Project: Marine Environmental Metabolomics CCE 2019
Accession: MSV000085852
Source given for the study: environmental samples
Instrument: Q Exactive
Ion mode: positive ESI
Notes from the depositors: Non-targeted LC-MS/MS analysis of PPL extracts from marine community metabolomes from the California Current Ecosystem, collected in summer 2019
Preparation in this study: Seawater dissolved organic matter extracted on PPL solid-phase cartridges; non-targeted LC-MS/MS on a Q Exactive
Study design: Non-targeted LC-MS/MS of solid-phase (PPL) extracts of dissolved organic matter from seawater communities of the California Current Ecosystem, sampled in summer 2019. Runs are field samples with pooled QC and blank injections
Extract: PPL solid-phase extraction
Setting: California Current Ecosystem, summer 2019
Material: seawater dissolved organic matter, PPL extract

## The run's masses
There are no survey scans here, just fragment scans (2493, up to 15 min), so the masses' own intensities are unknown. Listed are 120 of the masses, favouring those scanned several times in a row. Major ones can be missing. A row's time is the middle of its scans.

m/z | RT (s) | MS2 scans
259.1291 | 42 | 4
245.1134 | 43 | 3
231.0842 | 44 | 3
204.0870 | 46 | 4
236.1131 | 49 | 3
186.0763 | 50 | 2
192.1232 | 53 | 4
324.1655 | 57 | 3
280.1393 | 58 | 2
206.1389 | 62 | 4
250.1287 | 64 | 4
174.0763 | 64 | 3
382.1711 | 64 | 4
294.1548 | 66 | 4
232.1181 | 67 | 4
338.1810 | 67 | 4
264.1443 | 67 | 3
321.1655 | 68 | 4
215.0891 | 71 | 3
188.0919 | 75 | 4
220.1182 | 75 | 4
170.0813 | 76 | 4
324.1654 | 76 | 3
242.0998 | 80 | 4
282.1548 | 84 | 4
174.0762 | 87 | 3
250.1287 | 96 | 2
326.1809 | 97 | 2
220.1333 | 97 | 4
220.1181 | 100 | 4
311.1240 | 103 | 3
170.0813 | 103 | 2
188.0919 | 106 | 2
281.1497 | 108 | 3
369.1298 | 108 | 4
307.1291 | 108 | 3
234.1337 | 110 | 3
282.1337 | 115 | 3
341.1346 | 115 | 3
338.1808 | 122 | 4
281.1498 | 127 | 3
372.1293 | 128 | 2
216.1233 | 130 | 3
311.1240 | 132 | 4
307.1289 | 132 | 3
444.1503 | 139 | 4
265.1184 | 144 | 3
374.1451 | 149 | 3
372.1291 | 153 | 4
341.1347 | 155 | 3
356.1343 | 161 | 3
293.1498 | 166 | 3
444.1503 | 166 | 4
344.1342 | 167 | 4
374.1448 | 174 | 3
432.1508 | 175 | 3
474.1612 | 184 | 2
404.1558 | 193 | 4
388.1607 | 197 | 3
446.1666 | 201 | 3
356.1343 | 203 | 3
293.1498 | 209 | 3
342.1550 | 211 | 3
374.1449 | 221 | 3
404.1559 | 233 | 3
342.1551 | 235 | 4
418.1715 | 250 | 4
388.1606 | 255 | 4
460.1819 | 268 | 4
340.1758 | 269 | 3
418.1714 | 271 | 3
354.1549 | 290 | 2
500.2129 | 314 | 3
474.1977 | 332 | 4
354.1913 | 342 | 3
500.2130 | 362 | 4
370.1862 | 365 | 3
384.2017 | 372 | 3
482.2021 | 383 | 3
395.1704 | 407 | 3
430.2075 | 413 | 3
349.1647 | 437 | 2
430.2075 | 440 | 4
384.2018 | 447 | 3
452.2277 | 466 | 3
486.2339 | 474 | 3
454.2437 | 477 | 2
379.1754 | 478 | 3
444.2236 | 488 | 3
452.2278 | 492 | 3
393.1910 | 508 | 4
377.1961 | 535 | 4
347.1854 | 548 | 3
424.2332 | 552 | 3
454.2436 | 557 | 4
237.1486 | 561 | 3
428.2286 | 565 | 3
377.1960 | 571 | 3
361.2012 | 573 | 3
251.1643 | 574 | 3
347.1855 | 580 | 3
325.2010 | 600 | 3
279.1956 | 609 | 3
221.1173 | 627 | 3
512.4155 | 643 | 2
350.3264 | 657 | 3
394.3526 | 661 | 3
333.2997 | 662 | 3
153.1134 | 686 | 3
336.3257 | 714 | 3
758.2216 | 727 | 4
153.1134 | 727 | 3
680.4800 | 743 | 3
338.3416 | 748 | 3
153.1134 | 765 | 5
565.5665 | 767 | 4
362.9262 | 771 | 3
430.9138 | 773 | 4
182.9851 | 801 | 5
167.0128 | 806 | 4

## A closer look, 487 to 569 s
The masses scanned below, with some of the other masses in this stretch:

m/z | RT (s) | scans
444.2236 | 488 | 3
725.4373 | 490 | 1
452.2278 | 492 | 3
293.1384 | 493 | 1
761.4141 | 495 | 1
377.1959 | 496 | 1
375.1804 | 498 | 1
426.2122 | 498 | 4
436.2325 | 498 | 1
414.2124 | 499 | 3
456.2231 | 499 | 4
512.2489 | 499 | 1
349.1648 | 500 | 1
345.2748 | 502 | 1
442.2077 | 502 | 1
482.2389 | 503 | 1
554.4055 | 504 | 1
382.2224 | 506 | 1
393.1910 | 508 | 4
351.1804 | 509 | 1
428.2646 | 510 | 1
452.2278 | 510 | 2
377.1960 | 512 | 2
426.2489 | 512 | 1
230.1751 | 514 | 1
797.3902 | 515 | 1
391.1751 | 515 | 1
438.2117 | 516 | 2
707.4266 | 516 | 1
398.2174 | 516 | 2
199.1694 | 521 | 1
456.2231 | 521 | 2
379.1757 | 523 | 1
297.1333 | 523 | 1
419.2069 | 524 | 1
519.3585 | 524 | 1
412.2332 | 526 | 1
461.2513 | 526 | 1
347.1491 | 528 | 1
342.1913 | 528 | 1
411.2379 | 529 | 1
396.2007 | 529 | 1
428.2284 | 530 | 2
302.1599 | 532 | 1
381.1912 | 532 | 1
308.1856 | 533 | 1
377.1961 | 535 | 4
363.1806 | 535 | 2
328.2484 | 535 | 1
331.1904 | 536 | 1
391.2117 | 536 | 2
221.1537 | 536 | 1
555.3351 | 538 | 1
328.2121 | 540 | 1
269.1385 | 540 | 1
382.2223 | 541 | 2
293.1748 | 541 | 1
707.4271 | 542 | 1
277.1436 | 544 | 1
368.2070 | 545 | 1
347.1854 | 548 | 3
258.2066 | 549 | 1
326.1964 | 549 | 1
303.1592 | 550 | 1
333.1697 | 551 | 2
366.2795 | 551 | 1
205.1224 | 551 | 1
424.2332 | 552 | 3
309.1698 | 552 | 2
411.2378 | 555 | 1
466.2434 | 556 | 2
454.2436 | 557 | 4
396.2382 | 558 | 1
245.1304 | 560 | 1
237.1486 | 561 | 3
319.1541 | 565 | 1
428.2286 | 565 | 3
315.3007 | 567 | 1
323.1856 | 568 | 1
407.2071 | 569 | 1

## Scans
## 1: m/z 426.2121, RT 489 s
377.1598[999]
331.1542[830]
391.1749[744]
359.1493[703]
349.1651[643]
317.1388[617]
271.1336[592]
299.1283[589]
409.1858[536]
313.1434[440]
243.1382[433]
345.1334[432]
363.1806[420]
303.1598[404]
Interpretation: Ion C21H32NO8+, likely [M+NH4]+ of C21H28O8; structure open.
Peak assignments:
  409.1858: C21H29O8+ (loss of NH3)
  377.1598: C20H25O7+
  363.1806: C20H27O6+ (loss of CH5NO2)
  359.1493: C20H23O6+
  349.1651: C19H25O6+ (loss of C2H7NO2)
  345.1334: C19H21O6+
  331.1542: C19H23O5+
  317.1388: C18H21O5+
  303.1598: C18H23O4+
  299.1283: C18H19O4+
  243.1382: C16H19O2+

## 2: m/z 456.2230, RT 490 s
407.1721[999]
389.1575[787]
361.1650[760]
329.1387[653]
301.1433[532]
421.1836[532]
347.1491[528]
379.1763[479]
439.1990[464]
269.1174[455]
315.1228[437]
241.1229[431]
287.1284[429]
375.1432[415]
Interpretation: Ion C22H34NO9+, likely [M+NH4]+ of C22H30O9; structure open.
Peak assignments:
  439.1990: C22H31O9+ (loss of NH3)
  407.1721: C21H27O8+
  379.1763: C20H27O7+ (loss of C2H7NO2)
  361.1650: C20H25O6+
  347.1491: C19H23O6+
  329.1387: C19H21O5+
  241.1229: C16H17O2+

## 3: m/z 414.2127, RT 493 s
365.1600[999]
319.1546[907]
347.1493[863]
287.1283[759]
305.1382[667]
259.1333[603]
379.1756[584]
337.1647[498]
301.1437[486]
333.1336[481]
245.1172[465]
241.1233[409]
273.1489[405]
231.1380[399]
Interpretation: Ion C20H32NO8+, likely [M+NH4]+ of C20H28O8; structure open.
Peak assignments:
  379.1756: C20H27O7+ (loss of H2O + NH3)
  365.1600: C19H25O7+
  347.1493: C19H23O6+
  337.1647: C18H25O6+ (loss of C2H7NO2)
  333.1336: C18H21O6+
  319.1546: C18H23O5+
  301.1437: C18H21O4+
  287.1283: C17H19O4+
  273.1489: C17H21O3+
  231.1380: C15H19O2+

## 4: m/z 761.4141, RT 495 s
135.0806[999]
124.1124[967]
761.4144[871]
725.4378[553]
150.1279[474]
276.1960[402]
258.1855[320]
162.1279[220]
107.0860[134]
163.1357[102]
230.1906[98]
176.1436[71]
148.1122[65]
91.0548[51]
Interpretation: Small ions: 162.1279 C11H16N+, 150.1279 C10H16N+, 148.1122 C10H14N+, 124.1124 C8H14N+, 107.0860 C8H11+, 91.0548 C7H7+. Formula: undetermined. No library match.

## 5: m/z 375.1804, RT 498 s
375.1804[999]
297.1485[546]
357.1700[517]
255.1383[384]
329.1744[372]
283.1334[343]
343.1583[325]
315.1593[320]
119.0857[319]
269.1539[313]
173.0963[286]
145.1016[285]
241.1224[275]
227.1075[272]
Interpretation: Composition C21H27O6+; not identified further.
Peak assignments:
  375.1804: precursor
  357.1700: C21H25O5+ (loss of H2O)
  315.1593: C19H23O4+ (loss of C2H4O2)
  283.1334: C18H19O3+ (loss of C3H8O3)
  269.1539: C18H21O2+
  255.1383: C17H19O2+
  241.1224: C16H17O2+
  227.1075: C15H15O2+
  173.0963: C12H13O+
  145.1016: C11H13+
  119.0857: C9H11+

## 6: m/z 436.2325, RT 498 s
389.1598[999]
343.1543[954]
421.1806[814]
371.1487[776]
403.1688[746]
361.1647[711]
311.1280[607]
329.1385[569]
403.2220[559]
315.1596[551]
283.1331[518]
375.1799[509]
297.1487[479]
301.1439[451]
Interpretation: Tentative composition C23H34NO7+. This scan alone may not settle the call.
Peak assignments:
  361.1647: C20H25O6+ (loss of C3H9NO)
  343.1543: C20H23O5+
  315.1596: C19H23O4+
  301.1439: C18H21O4+

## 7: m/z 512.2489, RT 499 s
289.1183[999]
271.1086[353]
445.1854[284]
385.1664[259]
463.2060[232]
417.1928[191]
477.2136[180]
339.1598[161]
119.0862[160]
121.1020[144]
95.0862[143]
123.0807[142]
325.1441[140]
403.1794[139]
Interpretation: Ion C25H38NO10+, likely [M+NH4]+ of C25H34O10; structure open. This scan alone may not settle the call.
Peak assignments:
  477.2136: C25H33O9+ (loss of H2O + NH3)
  417.1928: C23H29O7+
  385.1664: C22H25O6+
  123.0807: C8H11O+
  121.1020: C9H13+
  119.0862: C9H11+
  95.0862: C7H11+

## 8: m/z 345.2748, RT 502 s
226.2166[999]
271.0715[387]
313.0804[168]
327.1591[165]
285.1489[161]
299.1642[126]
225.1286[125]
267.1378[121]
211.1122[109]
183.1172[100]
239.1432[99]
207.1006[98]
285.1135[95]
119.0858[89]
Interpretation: Tentative composition C18H37N2O4+. This scan alone may not settle the call.

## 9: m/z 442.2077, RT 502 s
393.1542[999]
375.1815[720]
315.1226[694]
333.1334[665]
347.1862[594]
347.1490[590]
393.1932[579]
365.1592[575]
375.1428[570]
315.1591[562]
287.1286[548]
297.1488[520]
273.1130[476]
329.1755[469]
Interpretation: Ion C21H32NO9+, likely [M+NH4]+ of C21H28O9; structure open.
Peak assignments:
  347.1862: C20H27O5+ (loss of CH5NO4)
  347.1490: C19H23O6+
  333.1334: C18H21O6+
  329.1755: C20H25O4+
  315.1591: C19H23O4+
  297.1488: C19H21O3+

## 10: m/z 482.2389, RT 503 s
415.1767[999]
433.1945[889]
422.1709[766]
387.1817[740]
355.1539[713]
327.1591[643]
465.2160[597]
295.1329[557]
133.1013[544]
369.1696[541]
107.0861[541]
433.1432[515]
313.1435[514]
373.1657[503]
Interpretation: Composition C24H36NO9+; not identified further. This scan alone may not settle the call.

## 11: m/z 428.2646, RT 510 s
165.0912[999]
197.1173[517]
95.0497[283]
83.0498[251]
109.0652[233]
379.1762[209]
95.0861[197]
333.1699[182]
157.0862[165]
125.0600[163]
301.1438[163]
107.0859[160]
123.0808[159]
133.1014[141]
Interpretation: Ion C22H38NO7+, likely [M+H]+ of C22H37NO7; structure open.
Peak assignments:
  333.1699: C19H25O5+
  197.1173: C11H17O3+
  165.0912: C10H13O2+
  157.0862: C8H13O3+
  133.1014: C10H13+
  125.0600: C7H9O2+
  123.0808: C8H11O+
  109.0652: C7H9O+
  107.0859: C8H11+
  95.0861: C7H11+
  95.0497: C6H7O+
  83.0498: C5H7O+

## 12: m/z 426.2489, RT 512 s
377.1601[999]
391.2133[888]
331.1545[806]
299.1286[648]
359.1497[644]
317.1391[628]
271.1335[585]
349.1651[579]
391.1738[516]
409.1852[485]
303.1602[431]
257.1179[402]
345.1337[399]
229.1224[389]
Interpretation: Ion C22H36NO7+, likely [M+NH4]+ of C22H32O7; structure open. Some main peaks are unassigned, so the spectrum may be mixed.

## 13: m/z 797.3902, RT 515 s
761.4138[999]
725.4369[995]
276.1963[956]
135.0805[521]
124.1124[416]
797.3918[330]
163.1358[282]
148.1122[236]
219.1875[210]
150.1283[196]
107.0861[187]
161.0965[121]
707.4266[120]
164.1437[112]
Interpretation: Small ions: 164.1437 C11H18N+, 150.1283 C10H16N+, 148.1122 C10H14N+, 124.1124 C8H14N+, 107.0861 C8H11+. Formula: undetermined. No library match.

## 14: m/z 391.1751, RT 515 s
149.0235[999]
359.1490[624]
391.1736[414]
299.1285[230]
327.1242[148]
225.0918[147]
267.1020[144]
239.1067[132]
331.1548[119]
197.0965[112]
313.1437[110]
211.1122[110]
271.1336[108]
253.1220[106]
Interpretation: Ion C21H27O7+, likely [M+H]+ of C21H26O7; structure open.
Peak assignments:
  391.1736: precursor
  359.1490: C20H23O6+ (loss of CH4O)
  331.1548: C19H23O5+ (loss of C2H4O2)
  327.1242: C19H19O5+
  313.1437: C19H21O4+ (loss of C2H6O3)
  299.1285: C18H19O4+ (loss of C3H8O3)
  271.1336: C17H19O3+
  239.1067: C16H15O2+
  225.0918: C15H13O2+
  211.1122: C15H15O+
  197.0965: C14H13O+
  149.0235: C8H5O3+

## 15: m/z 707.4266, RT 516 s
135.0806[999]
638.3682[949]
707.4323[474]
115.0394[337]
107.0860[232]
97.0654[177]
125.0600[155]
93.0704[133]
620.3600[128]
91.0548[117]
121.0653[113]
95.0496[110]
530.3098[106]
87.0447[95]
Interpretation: Small ions: 125.0600 C7H9O2+, 121.0653 C8H9O+, 115.0394 C5H7O3+, 107.0860 C8H11+, 97.0654 C6H9O+, 95.0496 C6H7O+, 93.0704 C7H9+, 91.0548 C7H7+, 87.0447 C4H7O2+. Ranked ion formulas (unconfirmed): C33H63N4O10S+, score 0.20. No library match.

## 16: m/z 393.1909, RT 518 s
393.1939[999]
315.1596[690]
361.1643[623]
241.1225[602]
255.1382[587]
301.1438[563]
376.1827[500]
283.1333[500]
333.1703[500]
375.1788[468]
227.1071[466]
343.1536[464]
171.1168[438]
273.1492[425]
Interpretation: Ion C21H29O7+, likely [M+H]+ of C21H28O7; structure open.
Peak assignments:
  393.1939: precursor
  333.1703: C19H25O5+ (loss of C2H4O2)
  315.1596: C19H23O4+ (loss of C2H6O3)
  301.1438: C18H21O4+ (loss of C3H8O3)
  283.1333: C18H19O3+
  273.1492: C17H21O3+
  255.1382: C17H19O2+
  241.1225: C16H17O2+
  227.1071: C15H15O2+
  171.1168: C13H15+

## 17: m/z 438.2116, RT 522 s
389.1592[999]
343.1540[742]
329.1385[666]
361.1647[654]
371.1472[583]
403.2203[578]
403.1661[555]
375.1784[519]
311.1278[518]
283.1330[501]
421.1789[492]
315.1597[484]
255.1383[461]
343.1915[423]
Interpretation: Ion C22H32NO8+, likely [M+NH4]+ of C22H28O8; structure open.

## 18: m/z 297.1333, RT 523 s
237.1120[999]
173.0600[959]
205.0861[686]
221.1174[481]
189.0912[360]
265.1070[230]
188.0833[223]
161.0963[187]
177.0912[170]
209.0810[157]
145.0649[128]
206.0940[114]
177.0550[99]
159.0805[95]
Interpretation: Ion C15H21O6+, likely [M+H]+ of C15H20O6; structure open.
Peak assignments:
  221.1174: C13H17O3+ (loss of C2H4O3)
  209.0810: C11H13O4+ (loss of C4H8O2)
  206.0940: C12H14O3+•
  205.0861: C12H13O3+ (loss of C3H8O3)
  189.0912: C12H13O2+
  188.0833: C12H12O2+•
  177.0912: C11H13O2+
  177.0550: C10H9O3+
  161.0963: C11H13O+
  159.0805: C11H11O+
  145.0649: C10H9O+

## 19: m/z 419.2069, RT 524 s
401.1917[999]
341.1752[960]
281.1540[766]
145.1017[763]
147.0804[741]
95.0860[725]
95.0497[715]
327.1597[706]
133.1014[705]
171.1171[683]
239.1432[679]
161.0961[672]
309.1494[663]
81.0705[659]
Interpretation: Tentative composition C23H31O7+.
Peak assignments:
  341.1752: C21H25O4+ (loss of C2H6O3)
  327.1597: C20H23O4+ (loss of C3H8O3)
  309.1494: C20H21O3+
  281.1540: C19H21O2+
  239.1432: C17H19O+
  171.1171: C13H15+
  161.0961: C11H13O+
  147.0804: C10H11O+
  145.1017: C11H13+
  133.1014: C10H13+
  95.0860: C7H11+
  95.0497: C6H7O+
  81.0705: C6H9+

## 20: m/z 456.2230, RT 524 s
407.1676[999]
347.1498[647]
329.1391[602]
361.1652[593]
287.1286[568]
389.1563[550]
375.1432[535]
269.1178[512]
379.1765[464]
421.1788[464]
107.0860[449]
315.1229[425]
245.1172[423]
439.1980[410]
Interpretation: Composition C22H34NO9+; not identified further.
Peak assignments:
  439.1980: C22H31O9+ (loss of NH3)
  379.1765: C20H27O7+ (loss of C2H7NO2)
  361.1652: C20H25O6+
  347.1498: C19H23O6+
  329.1391: C19H21O5+
  245.1172: C15H17O3+
  107.0860: C8H11+

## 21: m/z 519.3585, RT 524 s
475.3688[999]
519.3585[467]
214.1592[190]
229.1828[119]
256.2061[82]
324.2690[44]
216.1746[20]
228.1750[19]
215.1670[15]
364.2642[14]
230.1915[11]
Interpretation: Ion C33H47N2O3+, likely [M+H]+ of C33H46N2O3; structure open.
Peak assignments:
  519.3585: precursor
  475.3688: C32H47N2O+ (loss of CO2)
  324.2690: C23H34N+
  256.2061: C18H26N+
  229.1828: C16H23N+•
  214.1592: C15H20N+

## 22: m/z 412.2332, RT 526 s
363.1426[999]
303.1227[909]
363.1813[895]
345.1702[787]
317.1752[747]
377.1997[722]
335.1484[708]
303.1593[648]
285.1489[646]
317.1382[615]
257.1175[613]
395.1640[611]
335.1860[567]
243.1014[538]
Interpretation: Ion C21H34NO7+, likely [M+NH4]+ of C21H30O7; structure open.

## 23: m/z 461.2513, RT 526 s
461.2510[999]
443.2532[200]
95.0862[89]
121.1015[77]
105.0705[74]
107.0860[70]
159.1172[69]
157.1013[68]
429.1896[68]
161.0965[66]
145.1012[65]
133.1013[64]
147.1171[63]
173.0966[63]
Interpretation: Tentative composition C24H38NaO7+.
Peak assignments:
  461.2510: precursor
  173.0966: C12H13O+
  161.0965: C11H13O+
  159.1172: C12H15+
  157.1013: C12H13+
  147.1171: C11H15+
  145.1012: C11H13+
  133.1013: C10H13+
  121.1015: C9H13+
  107.0860: C8H11+
  105.0705: C8H9+
  95.0862: C7H11+

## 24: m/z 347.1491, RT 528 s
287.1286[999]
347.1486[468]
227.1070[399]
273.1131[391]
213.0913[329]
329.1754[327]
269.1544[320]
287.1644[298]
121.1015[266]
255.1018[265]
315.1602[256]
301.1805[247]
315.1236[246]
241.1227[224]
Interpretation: Tentative composition C19H23O6+.
Peak assignments:
  347.1486: precursor
  315.1236: C18H19O5+ (loss of CH4O)
  287.1286: C17H19O4+ (loss of C2H4O2)
  273.1131: C16H17O4+ (loss of C3H6O2)
  269.1544: C18H21O2+ (loss of CH2O4)
  255.1018: C16H15O3+ (loss of C3H8O3)
  241.1227: C16H17O2+
  227.1070: C15H15O2+
  213.0913: C14H13O2+
  121.1015: C9H13+

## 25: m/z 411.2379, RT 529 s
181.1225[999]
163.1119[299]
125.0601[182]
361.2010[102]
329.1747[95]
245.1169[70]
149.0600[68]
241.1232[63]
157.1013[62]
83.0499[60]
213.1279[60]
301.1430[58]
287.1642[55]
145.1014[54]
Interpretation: Ion C22H35O7+, likely [M+H]+ of C22H34O7; structure open.
Peak assignments:
  361.2010: C21H29O5+
  213.1279: C15H17O+
  181.1225: C11H17O2+
  163.1119: C11H15O+
  157.1013: C12H13+
  149.0600: C9H9O2+
  145.1014: C11H13+
  125.0601: C7H9O2+
  83.0499: C5H7O+

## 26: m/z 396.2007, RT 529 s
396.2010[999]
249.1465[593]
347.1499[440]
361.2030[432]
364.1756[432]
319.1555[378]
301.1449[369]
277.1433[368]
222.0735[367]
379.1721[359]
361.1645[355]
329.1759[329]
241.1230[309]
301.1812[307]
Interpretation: Composition C20H30NO7+; not identified further. This scan alone may not settle the call.
Peak assignments:
  396.2010: precursor
  364.1756: C19H26NO6+ (loss of CH4O)
  347.1499: C19H23O6+
  319.1555: C18H23O5+ (loss of C2H7NO2)
  301.1812: C19H25O3+ (loss of CH5NO4)
  301.1449: C18H21O4+

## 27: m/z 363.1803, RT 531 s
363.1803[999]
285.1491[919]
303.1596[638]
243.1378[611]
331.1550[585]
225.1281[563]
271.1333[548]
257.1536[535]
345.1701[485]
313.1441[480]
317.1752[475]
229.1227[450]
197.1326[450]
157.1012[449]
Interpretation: Ion C20H27O6+, likely [M+H]+ of C20H26O6; structure open.
Peak assignments:
  363.1803: precursor
  345.1701: C20H25O5+ (loss of H2O)
  331.1550: C19H23O5+ (loss of CH4O)
  317.1752: C19H25O4+ (loss of CH2O2)
  313.1441: C19H21O4+
  303.1596: C18H23O4+ (loss of C2H4O2)
  285.1491: C18H21O3+ (loss of C2H6O3)
  271.1333: C17H19O3+ (loss of C3H8O3)
  257.1536: C17H21O2+
  229.1227: C15H17O2+
  225.1281: C16H17O+
  197.1326: C15H17+
  157.1012: C12H13+

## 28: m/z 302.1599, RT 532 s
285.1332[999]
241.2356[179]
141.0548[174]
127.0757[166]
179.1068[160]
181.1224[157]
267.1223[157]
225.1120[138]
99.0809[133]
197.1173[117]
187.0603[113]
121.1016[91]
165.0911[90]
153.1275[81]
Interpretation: Ion C14H24NO6+, likely [M+NH4]+ of C14H20O6; structure open.

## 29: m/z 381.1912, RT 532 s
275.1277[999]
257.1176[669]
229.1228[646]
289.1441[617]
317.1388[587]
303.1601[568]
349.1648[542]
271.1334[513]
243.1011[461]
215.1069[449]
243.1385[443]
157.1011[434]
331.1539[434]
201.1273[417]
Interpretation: Ion C20H29O7+, likely [M+H]+ of C20H28O7; structure open.
Peak assignments:
  349.1648: C19H25O6+ (loss of CH4O)
  317.1388: C18H21O5+
  303.1601: C18H23O4+ (loss of C2H6O3)
  289.1441: C17H21O4+ (loss of C3H8O3)
  271.1334: C17H19O3+
  243.1385: C16H19O2+
  229.1228: C15H17O2+
  215.1069: C14H15O2+
  201.1273: C14H17O+
  157.1011: C12H13+

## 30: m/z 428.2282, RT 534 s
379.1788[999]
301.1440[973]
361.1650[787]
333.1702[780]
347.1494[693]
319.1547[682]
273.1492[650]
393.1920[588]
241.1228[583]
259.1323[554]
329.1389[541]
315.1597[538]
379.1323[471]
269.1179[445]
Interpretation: Ion C21H34NO8+, likely [M+NH4]+ of C21H30O8; structure open.
Peak assignments:
  393.1920: C21H29O7+ (loss of H2O + NH3)
  361.1650: C20H25O6+
  347.1494: C19H23O6+
  333.1702: C19H25O5+
  329.1389: C19H21O5+
  319.1547: C18H23O5+
  315.1597: C19H23O4+
  301.1440: C18H21O4+

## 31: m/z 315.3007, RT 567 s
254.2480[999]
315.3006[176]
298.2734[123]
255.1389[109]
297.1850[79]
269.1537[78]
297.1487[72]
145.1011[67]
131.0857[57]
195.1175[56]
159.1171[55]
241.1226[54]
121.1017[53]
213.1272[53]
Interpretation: Ion C18H39N2O2+, likely [M+H]+ of C18H38N2O2; structure open.
Peak assignments:
  315.3006: precursor
  254.2480: C16H32NO+ (loss of C2H7NO)
  159.1171: C12H15+
  145.1011: C11H13+
  131.0857: C10H11+
  121.1017: C9H13+

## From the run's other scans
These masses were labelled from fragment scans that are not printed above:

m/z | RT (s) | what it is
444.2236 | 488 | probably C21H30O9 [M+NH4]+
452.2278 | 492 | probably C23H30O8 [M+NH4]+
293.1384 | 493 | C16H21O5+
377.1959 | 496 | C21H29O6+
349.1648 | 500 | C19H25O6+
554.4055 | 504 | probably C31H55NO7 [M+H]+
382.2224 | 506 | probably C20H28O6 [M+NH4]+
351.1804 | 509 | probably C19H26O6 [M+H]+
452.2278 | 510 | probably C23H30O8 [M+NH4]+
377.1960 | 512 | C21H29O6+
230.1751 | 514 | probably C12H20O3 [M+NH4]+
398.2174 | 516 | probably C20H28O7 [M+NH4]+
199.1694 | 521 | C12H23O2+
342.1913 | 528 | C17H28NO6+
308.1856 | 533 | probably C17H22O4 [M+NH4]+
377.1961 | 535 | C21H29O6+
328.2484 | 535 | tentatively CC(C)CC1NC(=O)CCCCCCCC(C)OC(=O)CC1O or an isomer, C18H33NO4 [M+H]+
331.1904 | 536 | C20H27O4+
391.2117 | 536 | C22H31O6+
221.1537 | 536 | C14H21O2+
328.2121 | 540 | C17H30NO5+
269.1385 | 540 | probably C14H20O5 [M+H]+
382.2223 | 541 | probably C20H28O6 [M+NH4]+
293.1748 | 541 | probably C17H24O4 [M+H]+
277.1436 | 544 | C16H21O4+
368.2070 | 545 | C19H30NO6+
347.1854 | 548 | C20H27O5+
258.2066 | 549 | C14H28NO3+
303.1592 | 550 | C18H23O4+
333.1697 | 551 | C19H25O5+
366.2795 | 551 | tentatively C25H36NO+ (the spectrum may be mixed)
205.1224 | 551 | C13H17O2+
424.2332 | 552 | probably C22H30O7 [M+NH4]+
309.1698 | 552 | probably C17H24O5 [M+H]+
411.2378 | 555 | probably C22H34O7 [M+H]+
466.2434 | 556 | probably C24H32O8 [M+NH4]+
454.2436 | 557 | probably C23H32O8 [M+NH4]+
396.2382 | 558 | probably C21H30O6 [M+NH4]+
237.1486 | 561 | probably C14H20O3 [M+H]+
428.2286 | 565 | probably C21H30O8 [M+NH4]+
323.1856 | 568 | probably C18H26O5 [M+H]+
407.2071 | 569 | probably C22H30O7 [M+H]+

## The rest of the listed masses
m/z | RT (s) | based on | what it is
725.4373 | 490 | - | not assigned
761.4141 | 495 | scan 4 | not assigned
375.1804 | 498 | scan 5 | C21H27O6+
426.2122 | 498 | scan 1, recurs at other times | probably C21H28O8 [M+NH4]+ (perhaps background, or a peak's tail)
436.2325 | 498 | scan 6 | tentatively C23H34NO7+
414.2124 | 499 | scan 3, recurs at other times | probably C20H28O8 [M+NH4]+ (perhaps background, or a peak's tail)
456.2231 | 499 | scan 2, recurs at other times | probably C22H30O9 [M+NH4]+ (perhaps background, or a peak's tail)
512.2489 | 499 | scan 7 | probably C25H34O10 [M+NH4]+
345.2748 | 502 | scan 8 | tentatively C18H37N2O4+
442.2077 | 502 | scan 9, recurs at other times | probably C21H28O9 [M+NH4]+ (perhaps background, or a peak's tail)
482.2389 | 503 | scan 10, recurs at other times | probably C24H36NO9+ (perhaps background, or a peak's tail)
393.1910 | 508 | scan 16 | probably C21H28O7 [M+H]+
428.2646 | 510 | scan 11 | probably C22H37NO7 [M+H]+
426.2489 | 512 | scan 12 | probably C22H32O7 [M+NH4]+ (the spectrum may be mixed)
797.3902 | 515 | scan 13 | not assigned
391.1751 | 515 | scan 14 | probably C21H26O7 [M+H]+
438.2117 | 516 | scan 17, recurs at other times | probably C22H28O8 [M+NH4]+ (perhaps background, or a peak's tail)
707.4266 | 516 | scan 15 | not assigned
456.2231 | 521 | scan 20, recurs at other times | C22H34NO9+ (perhaps background, or a peak's tail)
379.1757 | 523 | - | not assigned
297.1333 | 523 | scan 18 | probably C15H20O6 [M+H]+
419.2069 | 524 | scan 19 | tentatively C23H31O7+
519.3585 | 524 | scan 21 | probably C33H46N2O3 [M+H]+
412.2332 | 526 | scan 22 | probably C21H30O7 [M+NH4]+
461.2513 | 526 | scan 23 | tentatively C24H38NaO7+
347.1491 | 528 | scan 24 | tentatively C19H23O6+
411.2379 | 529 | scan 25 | probably C22H34O7 [M+H]+
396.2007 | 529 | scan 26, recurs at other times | probably C20H30NO7+ (perhaps background, or a peak's tail)
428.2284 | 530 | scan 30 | probably C21H30O8 [M+NH4]+
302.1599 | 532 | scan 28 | probably C14H20O6 [M+NH4]+
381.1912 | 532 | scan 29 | probably C20H28O7 [M+H]+
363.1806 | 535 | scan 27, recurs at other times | probably C20H26O6 [M+H]+ (perhaps background, or a peak's tail)
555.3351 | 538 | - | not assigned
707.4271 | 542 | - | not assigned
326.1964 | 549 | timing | probably [M+NH4]+ of the molecule that gives 309.1698 (C17H24O5)
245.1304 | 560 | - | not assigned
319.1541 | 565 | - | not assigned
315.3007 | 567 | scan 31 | probably C18H38N2O2 [M+H]+

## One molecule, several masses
- At 552 s, 2 masses probably come from one molecule, C17H24O5: 309.1698 [M+H]+ and 326.1964 [M+NH4]+.